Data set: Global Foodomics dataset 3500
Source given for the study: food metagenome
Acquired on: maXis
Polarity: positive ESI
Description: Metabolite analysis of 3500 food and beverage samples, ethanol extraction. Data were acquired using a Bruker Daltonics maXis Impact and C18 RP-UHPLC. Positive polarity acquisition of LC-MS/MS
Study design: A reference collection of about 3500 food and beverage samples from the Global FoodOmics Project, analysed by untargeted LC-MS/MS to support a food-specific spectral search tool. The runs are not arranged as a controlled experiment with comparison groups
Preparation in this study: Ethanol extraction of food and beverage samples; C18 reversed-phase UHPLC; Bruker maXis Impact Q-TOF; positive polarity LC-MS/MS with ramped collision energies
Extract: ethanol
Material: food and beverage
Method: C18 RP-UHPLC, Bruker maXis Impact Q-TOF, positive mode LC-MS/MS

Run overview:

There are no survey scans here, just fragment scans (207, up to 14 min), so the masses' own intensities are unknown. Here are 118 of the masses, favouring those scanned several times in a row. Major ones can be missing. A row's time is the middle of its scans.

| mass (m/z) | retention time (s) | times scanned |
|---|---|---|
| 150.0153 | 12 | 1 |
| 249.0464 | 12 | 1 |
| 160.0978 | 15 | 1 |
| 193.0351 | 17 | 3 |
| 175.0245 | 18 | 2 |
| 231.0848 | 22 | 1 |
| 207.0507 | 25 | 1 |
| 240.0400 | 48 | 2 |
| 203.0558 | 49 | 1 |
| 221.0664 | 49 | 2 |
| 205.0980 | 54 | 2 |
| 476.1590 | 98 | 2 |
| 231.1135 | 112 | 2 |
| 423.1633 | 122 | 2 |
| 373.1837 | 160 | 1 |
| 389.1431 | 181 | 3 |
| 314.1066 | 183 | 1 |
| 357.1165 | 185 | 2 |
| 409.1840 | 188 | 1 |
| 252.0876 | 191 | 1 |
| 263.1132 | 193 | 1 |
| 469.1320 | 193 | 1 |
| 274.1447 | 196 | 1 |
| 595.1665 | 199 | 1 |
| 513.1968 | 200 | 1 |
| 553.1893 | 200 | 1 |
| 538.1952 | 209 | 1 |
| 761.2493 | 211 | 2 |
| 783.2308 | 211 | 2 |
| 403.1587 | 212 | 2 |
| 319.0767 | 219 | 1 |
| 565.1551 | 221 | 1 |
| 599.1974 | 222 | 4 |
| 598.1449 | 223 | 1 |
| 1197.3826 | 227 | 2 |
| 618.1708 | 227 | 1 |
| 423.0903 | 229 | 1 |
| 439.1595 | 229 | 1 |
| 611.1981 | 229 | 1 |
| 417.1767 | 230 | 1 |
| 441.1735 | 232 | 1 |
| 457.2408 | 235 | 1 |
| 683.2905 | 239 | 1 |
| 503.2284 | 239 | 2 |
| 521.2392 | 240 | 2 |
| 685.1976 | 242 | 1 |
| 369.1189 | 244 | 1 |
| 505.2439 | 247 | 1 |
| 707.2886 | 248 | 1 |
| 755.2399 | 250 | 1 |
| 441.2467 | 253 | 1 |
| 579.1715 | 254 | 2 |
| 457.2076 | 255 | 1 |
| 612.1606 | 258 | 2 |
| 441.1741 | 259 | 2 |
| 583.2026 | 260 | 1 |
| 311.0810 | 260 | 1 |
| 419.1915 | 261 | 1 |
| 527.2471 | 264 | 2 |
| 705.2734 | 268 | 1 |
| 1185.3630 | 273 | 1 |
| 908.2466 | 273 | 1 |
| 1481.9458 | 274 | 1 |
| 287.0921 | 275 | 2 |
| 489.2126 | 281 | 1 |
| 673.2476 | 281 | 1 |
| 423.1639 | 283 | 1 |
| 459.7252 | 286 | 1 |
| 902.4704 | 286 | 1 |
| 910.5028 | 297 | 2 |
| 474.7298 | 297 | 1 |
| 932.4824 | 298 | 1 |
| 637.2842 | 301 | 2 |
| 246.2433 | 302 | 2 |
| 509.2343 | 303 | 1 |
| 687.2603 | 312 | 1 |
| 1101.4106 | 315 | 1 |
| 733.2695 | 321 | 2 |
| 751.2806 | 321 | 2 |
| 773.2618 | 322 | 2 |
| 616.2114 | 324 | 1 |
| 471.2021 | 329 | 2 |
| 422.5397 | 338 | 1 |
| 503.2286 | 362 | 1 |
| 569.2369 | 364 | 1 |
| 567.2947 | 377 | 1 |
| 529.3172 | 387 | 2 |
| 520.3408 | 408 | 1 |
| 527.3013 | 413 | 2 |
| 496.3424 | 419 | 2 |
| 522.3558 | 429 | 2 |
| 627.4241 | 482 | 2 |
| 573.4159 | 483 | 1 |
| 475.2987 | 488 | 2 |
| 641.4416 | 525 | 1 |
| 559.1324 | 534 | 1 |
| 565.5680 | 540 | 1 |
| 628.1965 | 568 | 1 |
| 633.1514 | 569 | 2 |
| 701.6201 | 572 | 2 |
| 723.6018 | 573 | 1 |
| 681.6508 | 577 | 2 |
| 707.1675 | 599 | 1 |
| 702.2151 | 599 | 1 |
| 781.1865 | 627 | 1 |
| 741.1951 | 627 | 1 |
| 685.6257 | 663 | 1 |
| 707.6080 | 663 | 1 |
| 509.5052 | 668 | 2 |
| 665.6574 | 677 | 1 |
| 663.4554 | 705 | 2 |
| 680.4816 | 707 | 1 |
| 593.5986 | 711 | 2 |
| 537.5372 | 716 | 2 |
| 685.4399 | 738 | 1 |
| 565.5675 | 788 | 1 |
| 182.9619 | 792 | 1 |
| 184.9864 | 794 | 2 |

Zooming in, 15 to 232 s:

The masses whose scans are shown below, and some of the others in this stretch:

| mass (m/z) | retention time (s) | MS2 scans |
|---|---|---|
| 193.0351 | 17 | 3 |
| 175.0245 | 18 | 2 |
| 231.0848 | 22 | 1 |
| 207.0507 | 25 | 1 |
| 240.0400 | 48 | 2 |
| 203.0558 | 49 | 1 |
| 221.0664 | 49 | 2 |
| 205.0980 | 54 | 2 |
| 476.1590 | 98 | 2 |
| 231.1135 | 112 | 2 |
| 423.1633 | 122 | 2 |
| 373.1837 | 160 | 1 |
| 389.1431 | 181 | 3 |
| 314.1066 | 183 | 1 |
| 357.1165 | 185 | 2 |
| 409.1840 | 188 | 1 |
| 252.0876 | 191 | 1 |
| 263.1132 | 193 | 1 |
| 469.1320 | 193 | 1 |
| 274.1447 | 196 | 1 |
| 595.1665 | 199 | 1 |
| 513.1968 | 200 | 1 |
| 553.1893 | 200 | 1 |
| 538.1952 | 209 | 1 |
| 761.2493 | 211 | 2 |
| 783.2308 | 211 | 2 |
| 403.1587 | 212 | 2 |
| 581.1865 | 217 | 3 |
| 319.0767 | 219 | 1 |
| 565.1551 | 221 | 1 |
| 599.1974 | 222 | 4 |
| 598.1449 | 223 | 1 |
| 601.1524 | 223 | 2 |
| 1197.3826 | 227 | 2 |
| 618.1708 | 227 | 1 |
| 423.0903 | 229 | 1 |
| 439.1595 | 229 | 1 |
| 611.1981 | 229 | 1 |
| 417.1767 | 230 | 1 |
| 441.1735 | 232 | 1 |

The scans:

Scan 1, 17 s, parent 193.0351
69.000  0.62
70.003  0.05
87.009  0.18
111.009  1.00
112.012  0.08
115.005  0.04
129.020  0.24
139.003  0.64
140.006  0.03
Fragments: 129.020 C5H5O4+, 111.009 C5H3O3+, 87.009 C3H3O3+. [M+H]+ of Citric acid (C6H8O7); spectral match. O=C(O)CC(O)(CC(=O)O)C(=O)O

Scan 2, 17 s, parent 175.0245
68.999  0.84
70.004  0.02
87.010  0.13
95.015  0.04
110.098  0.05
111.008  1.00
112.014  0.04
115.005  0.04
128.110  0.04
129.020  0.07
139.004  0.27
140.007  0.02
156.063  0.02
Composition C6H7O6+; not identified further. A better scan would help confirm this.

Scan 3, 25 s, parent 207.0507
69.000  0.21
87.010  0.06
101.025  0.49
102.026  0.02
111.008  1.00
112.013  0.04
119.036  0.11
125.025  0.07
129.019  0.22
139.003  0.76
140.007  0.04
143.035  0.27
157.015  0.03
Assigned ions: 143.035 C6H7O4+, 129.019 C5H5O4+, 111.008 C5H3O3+, 101.025 C4H5O3+. C7H11O7+; most likely C7H10O7 as [M+H]+. No structure assigned. Likely class: Carboxylic acids and derivatives.
Candidates for C7H10O7 [M+H]+, with the chance of each:
  2-hydroxy-2-(2-methoxy-2-oxoethyl)butanedioic acid, COC(=O)CC(O)(CC(=O)O)C(=O)O, p=0.37
  3-Hydroxy-3-(methoxycarbonyl)pentanedioic acid, COC(=O)C(O)(CC(=O)O)CC(=O)O, p=0.06
  other, p=0.57

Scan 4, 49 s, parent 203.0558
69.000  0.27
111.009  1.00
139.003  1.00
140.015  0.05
C8H11O6+; most likely C8H10O6 as [M+H]+. No structure assigned.

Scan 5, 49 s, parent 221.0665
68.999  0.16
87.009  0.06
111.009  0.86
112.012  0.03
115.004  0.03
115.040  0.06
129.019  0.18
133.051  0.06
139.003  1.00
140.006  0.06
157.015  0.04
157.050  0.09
C8H13O7+; most likely C8H12O7 as [M+H]+. No structure assigned. Likely class: Carboxylic acids and derivatives.
Candidates for C8H12O7 [M+H]+, with the chance of each:
  2-(2-ethoxy-2-oxoethyl)-2-hydroxybutanedioic acid, CCOC(=O)CC(O)(CC(=O)O)C(=O)O, p=0.40
  Citronensauredimethylester, COC(=O)CC(O)(CC(=O)OC)C(=O)O, p=0.04
  3-ethoxycarbonyl-3-hydroxypentanedioic acid, CCOC(=O)C(O)(CC(=O)O)CC(=O)O, p=0.03
  other, p=0.53

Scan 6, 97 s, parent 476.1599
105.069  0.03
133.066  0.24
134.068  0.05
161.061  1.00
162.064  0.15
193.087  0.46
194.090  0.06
Assigned product ions: 193.087 C11H13O3+, 161.061 C10H9O2+, 133.066 C9H9O+. Tentative composition C20H30NO10S+.

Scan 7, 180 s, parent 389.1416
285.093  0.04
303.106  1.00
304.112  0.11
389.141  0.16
C15H26NaO10+; most likely C15H26O10 as [M+Na]+. No structure assigned. A better scan would help confirm this.

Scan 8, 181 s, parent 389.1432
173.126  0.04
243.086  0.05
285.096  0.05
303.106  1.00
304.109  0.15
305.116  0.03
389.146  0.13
Fragment formulas: 303.106 C11H20NaO8+, 285.096 C11H18NaO7+. C15H26NaO10+; most likely C15H26O10 as [M+Na]+. No structure assigned.

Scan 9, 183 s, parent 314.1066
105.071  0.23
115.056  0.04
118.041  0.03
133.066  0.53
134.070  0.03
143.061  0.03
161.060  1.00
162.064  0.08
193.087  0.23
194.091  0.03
Peaks explained: 193.087 C11H13O3+, 161.060 C10H9O2+, 133.066 C9H9O+, 105.071 C8H9+. Composition C14H20NO5S+; not identified further.

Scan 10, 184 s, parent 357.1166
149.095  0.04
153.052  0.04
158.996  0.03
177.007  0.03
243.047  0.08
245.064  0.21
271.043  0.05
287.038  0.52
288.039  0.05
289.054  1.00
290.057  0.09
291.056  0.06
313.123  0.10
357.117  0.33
C14H22NaO9+; most likely C14H22O9 as [M+Na]+. No structure assigned.
Candidates for C14H22O9 [M+Na]+, with the chance of each:
  C=CC(C)(C)OC1OC(COC(=O)CC(=O)O)C(O)C(O)C1O (in silico), p=0.09
  CC(C)=CCOC1OC(COC(=O)CC(=O)O)C(O)C(O)C1O (in silico), p=0.03
  other, p=0.88

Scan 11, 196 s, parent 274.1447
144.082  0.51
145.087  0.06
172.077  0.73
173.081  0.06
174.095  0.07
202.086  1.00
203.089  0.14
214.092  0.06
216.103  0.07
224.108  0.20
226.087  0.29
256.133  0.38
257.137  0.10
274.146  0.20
Fragment formulas: 202.086 C12H12NO2+, 172.077 C11H10NO+, 144.082 C10H10N+. C16H20NO3+; most likely C16H19NO3 as [M+H]+. No structure assigned.
Candidates, with the chance of each:
  COc1c(CC2OC2(C)C)c(=O)n(C)c2ccccc12 as [M+H]+, p=0.14
  Edulinine, COc1c(CC(O)C(C)(C)O)c(=O)n(C)c2ccccc12 as [M+H-H2O]+, p=0.11
  Orijanone, COc1c(CC(=O)C(C)C)c(=O)n(C)c2ccccc12 as [M+H]+, p=0.11
  COc1c2c(nc3c(C)cccc13)OC(C(C)(C)O)C2 as [M+H]+ (in silico), p=0.06
  other, p=0.58

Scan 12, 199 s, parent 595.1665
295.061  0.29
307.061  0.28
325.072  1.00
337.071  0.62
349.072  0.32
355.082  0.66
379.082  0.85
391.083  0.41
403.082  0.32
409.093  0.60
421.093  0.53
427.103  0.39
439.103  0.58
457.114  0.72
Assigned product ions: 457.114 C23H21O10+, 427.103 C22H19O9+, 355.082 C19H15O7+, 337.071 C19H13O6+, 325.072 C18H13O6+, 295.061 C17H11O5+. [M+H]+, C27H30O15, c12c(O)c(C3OC(CO)C(O)C(O)C3O)c(O)c(C3OC(CO)C(O)C(O)C3O)c1oc(-c1ccc(O)cc1)cc2=O, Vicenin 2 [level 2] Ambiguous: 5,7-dihydroxy-3-(4-hydroxyphenyl)-6,8-bis[3,4,5-trihydroxy-6-(hydroxymethyl)oxan-2-yl]chromen-4-one (O=c1c(-c2ccc(O)cc2)coc2c(C3OC(CO)C(O)C(O)C3O)c(O)c(C3OC(CO)C(O)C(O)C3O)c(O)c12) fits too.

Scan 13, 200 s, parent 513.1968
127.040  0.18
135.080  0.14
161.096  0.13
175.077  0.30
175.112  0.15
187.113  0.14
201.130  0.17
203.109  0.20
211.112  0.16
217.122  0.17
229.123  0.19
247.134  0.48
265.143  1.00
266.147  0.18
Fragments: 265.143 C15H21O4+, 247.134 C15H19O3+, 175.077 C11H11O2+. Composition C24H33O12+; not identified further.

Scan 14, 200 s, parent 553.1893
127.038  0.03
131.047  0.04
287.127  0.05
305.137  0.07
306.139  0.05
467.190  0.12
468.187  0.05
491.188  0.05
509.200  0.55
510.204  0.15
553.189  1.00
Peaks explained: 509.200 C23H34NaO11+, 467.190 C21H32NaO10+. C24H34NaO13+; most likely C24H34O13 as [M+Na]+. No structure assigned.

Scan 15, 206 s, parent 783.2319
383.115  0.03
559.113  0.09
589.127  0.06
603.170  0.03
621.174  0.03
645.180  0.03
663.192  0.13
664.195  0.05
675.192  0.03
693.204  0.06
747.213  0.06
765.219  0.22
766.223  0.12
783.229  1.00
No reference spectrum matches. Formula: undetermined. Losses from the precursor: 2 H2O to 747.213, C6H12O6 to 603.170.

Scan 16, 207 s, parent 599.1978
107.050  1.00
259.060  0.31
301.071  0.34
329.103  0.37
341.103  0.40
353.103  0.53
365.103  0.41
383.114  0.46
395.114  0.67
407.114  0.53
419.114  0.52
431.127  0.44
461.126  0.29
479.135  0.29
Peaks explained: 419.114 C24H19O7+, 341.103 C19H17O6+, 329.103 C18H17O6+, 301.071 C16H13O6+, 259.060 C14H11O5+, 107.050 C7H7O+. [M+H]+ of C27H34O15, probably Phloretin + C-Hex, C-Hex, O=C(CCc1ccc(O)cc1)c1c(O)c(C2OC(CO)C(O)C(O)C2O)c(O)c(C2OC(CO)C(O)C(O)C2O)c1O. Likely class: Linear 1,3-diarylpropanoids.
Candidates for C27H34O15 [M+H]+, with the chance of each:
  Phloretin + C-Hex, C-Hex, O=C(CCc1ccc(O)cc1)c1c(O)c(C2OC(CO)C(O)C(O)C2O)c(O)c(C2OC(CO)C(O)C(O)C2O)c1O, p=0.76
  O=C(CCc1cc(C2OC(CO)C(O)C(O)C2O)c(O)c(C2OC(CO)C(O)C(O)C2O)c1)c1c(O)cc(O)cc1O, p=0.04
  other, p=0.20

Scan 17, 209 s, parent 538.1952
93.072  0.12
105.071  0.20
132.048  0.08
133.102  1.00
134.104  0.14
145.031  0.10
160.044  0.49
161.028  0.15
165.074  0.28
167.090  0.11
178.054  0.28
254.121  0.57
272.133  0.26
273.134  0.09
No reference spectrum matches. Formula: undetermined. Low-mass fragments fit 133.102 C10H13+, 105.071 C8H9+.

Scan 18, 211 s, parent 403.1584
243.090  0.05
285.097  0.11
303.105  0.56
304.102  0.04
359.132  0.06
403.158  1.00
Fragments: 359.132 C14H24NaO9+, 303.105 C11H20NaO8+, 243.090 C11H15O6+. Tentative composition C16H28NaO10+.

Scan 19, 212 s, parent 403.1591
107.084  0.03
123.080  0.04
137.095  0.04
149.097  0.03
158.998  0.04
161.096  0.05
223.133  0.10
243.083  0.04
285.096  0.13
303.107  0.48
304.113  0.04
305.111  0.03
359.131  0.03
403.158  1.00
Fragment formulas: 285.096 C11H18NaO7+, 161.096 C11H13O+, 137.095 C7H14NaO+, 123.080 C8H11O+. Tentative composition C16H28NaO10+.

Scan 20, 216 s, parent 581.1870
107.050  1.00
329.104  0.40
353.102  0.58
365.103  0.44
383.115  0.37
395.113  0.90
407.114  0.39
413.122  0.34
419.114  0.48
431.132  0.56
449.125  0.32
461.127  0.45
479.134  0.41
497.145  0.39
Comes out with scan 16, and together they fit one molecule, C27H34O15, as [M+H]+ there and [M+H-H2O]+ here. The ion is then C27H33O14+.

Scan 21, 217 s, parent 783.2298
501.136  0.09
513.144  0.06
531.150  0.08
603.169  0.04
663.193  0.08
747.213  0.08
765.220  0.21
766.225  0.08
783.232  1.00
C33H44NaO20+; most likely C33H44O20 as [M+Na]+. No structure assigned. This ion alone may not settle the call.

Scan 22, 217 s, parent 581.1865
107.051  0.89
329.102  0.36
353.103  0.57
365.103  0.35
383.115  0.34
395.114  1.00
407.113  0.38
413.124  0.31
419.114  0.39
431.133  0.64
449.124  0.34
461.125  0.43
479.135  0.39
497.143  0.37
Appears at about the same time as scan 16, and the two masses fit one molecule, C27H34O15, as [M+H]+ there and [M+H-H2O]+ here. The ion is then C27H33O14+.
Candidates for C27H34O15 [M+H-H2O]+, with the chance of each:
  Phloretin + C-Hex, C-Hex, O=C(CCc1ccc(O)cc1)c1c(O)c(C2OC(CO)C(O)C(O)C2O)c(O)c(C2OC(CO)C(O)C(O)C2O)c1O, p=0.10
  other, p=0.90

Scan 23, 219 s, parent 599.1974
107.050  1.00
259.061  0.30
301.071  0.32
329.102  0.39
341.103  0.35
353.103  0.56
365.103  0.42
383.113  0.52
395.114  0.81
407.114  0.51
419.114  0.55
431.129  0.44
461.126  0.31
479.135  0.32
Assigned ions: 419.114 C24H19O7+, 341.103 C19H17O6+, 329.102 C18H17O6+, 107.050 C7H7O+. [M+H]+ of C27H34O15, probably Phloretin + C-Hex, C-Hex, O=C(CCc1ccc(O)cc1)c1c(O)c(C2OC(CO)C(O)C(O)C2O)c(O)c(C2OC(CO)C(O)C(O)C2O)c1O.
Candidates for C27H34O15 [M+H]+, with the chance of each:
  Phloretin + C-Hex, C-Hex, O=C(CCc1ccc(O)cc1)c1c(O)c(C2OC(CO)C(O)C(O)C2O)c(O)c(C2OC(CO)C(O)C(O)C2O)c1O, p=0.76
  O=C(CCc1cc(C2OC(CO)C(O)C(O)C2O)c(O)c(C2OC(CO)C(O)C(O)C2O)c1)c1c(O)cc(O)cc1O, p=0.04
  other, p=0.20

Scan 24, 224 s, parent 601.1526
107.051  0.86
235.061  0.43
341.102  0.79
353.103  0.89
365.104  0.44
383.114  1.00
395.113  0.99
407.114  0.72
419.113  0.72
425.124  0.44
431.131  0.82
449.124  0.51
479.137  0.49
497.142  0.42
Vitexin-2''-O-rhamnoside, CC1OC(OC2C(c3c(O)cc(O)c4c(=O)cc(-c5ccc(O)cc5)oc34)OC(CO)C(O)C2O)C(O)C(O)C1O or a close isomer (C27H30O14, [M+Na]+). A better scan would help confirm this.
Candidates for C27H30O14 [M+Na]+, with the chance of each:
  Vitexin-2''-O-rhamnoside, CC1OC(OC2C(c3c(O)cc(O)c4c(=O)cc(-c5ccc(O)cc5)oc34)OC(CO)C(O)C2O)C(O)C(O)C1O, p=0.29
  other, p=0.71

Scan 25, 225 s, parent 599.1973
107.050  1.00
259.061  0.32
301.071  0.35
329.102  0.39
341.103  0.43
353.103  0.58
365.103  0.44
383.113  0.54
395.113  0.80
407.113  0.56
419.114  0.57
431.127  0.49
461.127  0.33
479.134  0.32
Peaks explained: 419.114 C24H19O7+, 341.103 C19H17O6+, 329.102 C18H17O6+, 301.071 C16H13O6+, 259.061 C14H11O5+, 107.050 C7H7O+. [M+H]+ of C27H34O15, probably Phloretin + C-Hex, C-Hex, O=C(CCc1ccc(O)cc1)c1c(O)c(C2OC(CO)C(O)C(O)C2O)c(O)c(C2OC(CO)C(O)C(O)C2O)c1O.
Candidates for C27H34O15 [M+H]+, with the chance of each:
  Phloretin + C-Hex, C-Hex, O=C(CCc1ccc(O)cc1)c1c(O)c(C2OC(CO)C(O)C(O)C2O)c(O)c(C2OC(CO)C(O)C(O)C2O)c1O, p=0.76
  O=C(CCc1cc(C2OC(CO)C(O)C(O)C2O)c(O)c(C2OC(CO)C(O)C(O)C2O)c1)c1c(O)cc(O)cc1O, p=0.04
  other, p=0.20

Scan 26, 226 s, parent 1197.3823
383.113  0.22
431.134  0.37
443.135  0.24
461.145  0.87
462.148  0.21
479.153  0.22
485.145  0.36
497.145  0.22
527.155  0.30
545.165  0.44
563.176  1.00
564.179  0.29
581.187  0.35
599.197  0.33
This mass peaks at the same time as that of scan 16, and the two masses fit one molecule, C27H34O15, as [M+H]+ there and [2M+H]+ here. The ion is then C54H69O30+.

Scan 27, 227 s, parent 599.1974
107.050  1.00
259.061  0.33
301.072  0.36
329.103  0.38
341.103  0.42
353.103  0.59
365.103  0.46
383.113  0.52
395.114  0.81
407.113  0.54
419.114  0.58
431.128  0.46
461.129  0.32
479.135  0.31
Assigned ions: 419.114 C24H19O7+, 341.103 C19H17O6+, 107.050 C7H7O+. [M+H]+ of C27H34O15, probably Phloretin + C-Hex, C-Hex, O=C(CCc1ccc(O)cc1)c1c(O)c(C2OC(CO)C(O)C(O)C2O)c(O)c(C2OC(CO)C(O)C(O)C2O)c1O. Likely class: Linear 1,3-diarylpropanoids.
Candidates for C27H34O15 [M+H]+, with the chance of each:
  Phloretin + C-Hex, C-Hex, O=C(CCc1ccc(O)cc1)c1c(O)c(C2OC(CO)C(O)C(O)C2O)c(O)c(C2OC(CO)C(O)C(O)C2O)c1O, p=0.76
  O=C(CCc1cc(C2OC(CO)C(O)C(O)C2O)c(O)c(C2OC(CO)C(O)C(O)C2O)c1)c1c(O)cc(O)cc1O, p=0.04
  other, p=0.20

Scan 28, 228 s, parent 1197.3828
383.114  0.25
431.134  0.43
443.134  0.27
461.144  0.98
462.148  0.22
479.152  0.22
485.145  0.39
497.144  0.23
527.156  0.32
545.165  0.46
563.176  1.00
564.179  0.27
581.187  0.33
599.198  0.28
This mass peaks at the same time as that of scan 16, and together they fit one molecule, C27H34O15, as [M+H]+ there and [2M+H]+ here. The ion is then C54H69O30+.

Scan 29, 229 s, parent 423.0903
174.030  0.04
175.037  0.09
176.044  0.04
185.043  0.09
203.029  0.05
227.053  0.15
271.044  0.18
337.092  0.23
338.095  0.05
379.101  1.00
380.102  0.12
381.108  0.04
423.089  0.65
Peaks explained: 379.101 C16H20NaO9+, 271.044 C9H12NaO8+, 227.053 C8H12NaO6+. C17H20NaO11+; most likely C17H20O11 as [M+Na]+. No structure assigned.
Candidates for C17H20O11 [M+Na]+, with the chance of each:
  COC(=O)c1ccccc1OC1OC(COC(=O)CC(=O)O)C(O)C(O)C1O (in silico), p=0.21
  other, p=0.79

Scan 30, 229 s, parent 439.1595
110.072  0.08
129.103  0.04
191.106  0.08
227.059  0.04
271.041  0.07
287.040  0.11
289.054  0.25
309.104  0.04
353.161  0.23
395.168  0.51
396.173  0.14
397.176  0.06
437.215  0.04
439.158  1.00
Peaks explained: 395.168 C18H28NaO8+, 289.054 C9H14NaO9+. C19H28NaO10+; most likely C19H28O10 as [M+Na]+. No structure assigned.

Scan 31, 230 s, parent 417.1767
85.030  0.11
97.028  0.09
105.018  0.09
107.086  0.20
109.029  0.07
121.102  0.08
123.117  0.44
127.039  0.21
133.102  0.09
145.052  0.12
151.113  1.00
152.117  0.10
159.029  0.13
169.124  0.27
Appears at about the same time as scan 30, and the two masses fit one molecule, C19H28O10, as [M+Na]+ there and [M+H]+ here. That would make the ion C19H29O10+.

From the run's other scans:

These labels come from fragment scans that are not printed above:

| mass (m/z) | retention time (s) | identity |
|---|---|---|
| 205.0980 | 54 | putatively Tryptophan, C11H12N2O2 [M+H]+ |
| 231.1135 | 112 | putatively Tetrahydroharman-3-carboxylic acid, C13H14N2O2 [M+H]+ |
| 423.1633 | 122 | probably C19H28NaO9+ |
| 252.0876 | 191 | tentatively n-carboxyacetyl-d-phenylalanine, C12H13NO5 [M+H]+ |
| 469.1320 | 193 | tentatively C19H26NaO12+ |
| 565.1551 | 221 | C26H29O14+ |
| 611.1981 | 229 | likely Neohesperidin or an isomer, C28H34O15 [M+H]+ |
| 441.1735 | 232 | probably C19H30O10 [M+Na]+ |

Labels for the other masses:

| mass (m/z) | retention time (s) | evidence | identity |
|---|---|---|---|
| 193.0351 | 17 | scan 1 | putatively Citric acid, C6H8O7 [M+H]+ |
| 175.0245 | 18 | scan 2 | probably C6H7O6+ |
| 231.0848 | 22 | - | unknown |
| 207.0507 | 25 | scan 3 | probably C7H10O7 [M+H]+ |
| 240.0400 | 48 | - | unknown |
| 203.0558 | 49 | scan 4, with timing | probably [M+H-H2O]+ of the molecule that gives 221.0664 (C8H12O7) |
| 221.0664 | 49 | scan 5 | probably C8H12O7 [M+H]+ |
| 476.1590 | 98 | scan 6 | tentatively C20H30NO10S+ |
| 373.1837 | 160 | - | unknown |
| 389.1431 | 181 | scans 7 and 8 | probably C15H26O10 [M+Na]+ |
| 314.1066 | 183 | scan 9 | C14H20NO5S+ |
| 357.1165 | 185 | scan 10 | probably C14H22O9 [M+Na]+ |
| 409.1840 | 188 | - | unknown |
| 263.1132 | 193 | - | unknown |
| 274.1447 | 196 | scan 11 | probably C16H19NO3 [M+H]+ |
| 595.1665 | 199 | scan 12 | putatively Vicenin 2 or an isomer, C27H30O15 [M+H]+ |
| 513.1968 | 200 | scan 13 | C24H33O12+ |
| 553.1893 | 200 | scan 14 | probably C24H34O13 [M+Na]+ |
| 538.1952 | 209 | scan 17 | unknown |
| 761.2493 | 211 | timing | probably [M+H]+ of the molecule that gives 783.2308 (C33H44O20) |
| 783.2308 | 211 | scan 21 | probably C33H44O20 [M+Na]+ |
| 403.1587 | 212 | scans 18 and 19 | tentatively C16H28NaO10+ |
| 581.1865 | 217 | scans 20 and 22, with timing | probably [M+H-H2O]+ of the molecule that gives 599.1974 (likely Phloretin + C-Hex, C-Hex) |
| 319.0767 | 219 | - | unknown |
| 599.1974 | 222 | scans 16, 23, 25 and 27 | likely Phloretin + C-Hex, C-Hex, C27H34O15 [M+H]+ |
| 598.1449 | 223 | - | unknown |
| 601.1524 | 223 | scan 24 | likely Vitexin-2''-O-rhamnoside or an isomer, C27H30O14 [M+Na]+ |
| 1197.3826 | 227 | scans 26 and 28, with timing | probably [2M+H]+ of the molecule that gives 599.1974 (likely Phloretin + C-Hex, C-Hex) |
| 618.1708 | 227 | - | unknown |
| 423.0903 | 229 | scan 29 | probably C17H20O11 [M+Na]+ |
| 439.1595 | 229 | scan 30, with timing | probably [M+Na]+ of the molecule that gives 417.1767 (C19H28O10) |
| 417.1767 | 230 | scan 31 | probably C19H28O10 [M+H]+ |

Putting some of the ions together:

- At 49 s, 2 masses probably come from one molecule, C8H12O7: 221.0664 [M+H]+ and 203.0558 [M+H-H2O]+.
- At 211 s, 2 masses probably come from one molecule, C33H44O20: 783.2308 [M+Na]+ and 761.2493 [M+H]+.
- At 222 s, 3 masses probably come from one molecule, likely Phloretin + C-Hex, C-Hex (C27H34O15): 599.1974 [M+H]+, 581.1865 [M+H-H2O]+ and 1197.3826 [2M+H]+.
- At 230 s, 2 masses probably come from one molecule, C19H28O10: 417.1767 [M+H]+ and 439.1595 [M+Na]+.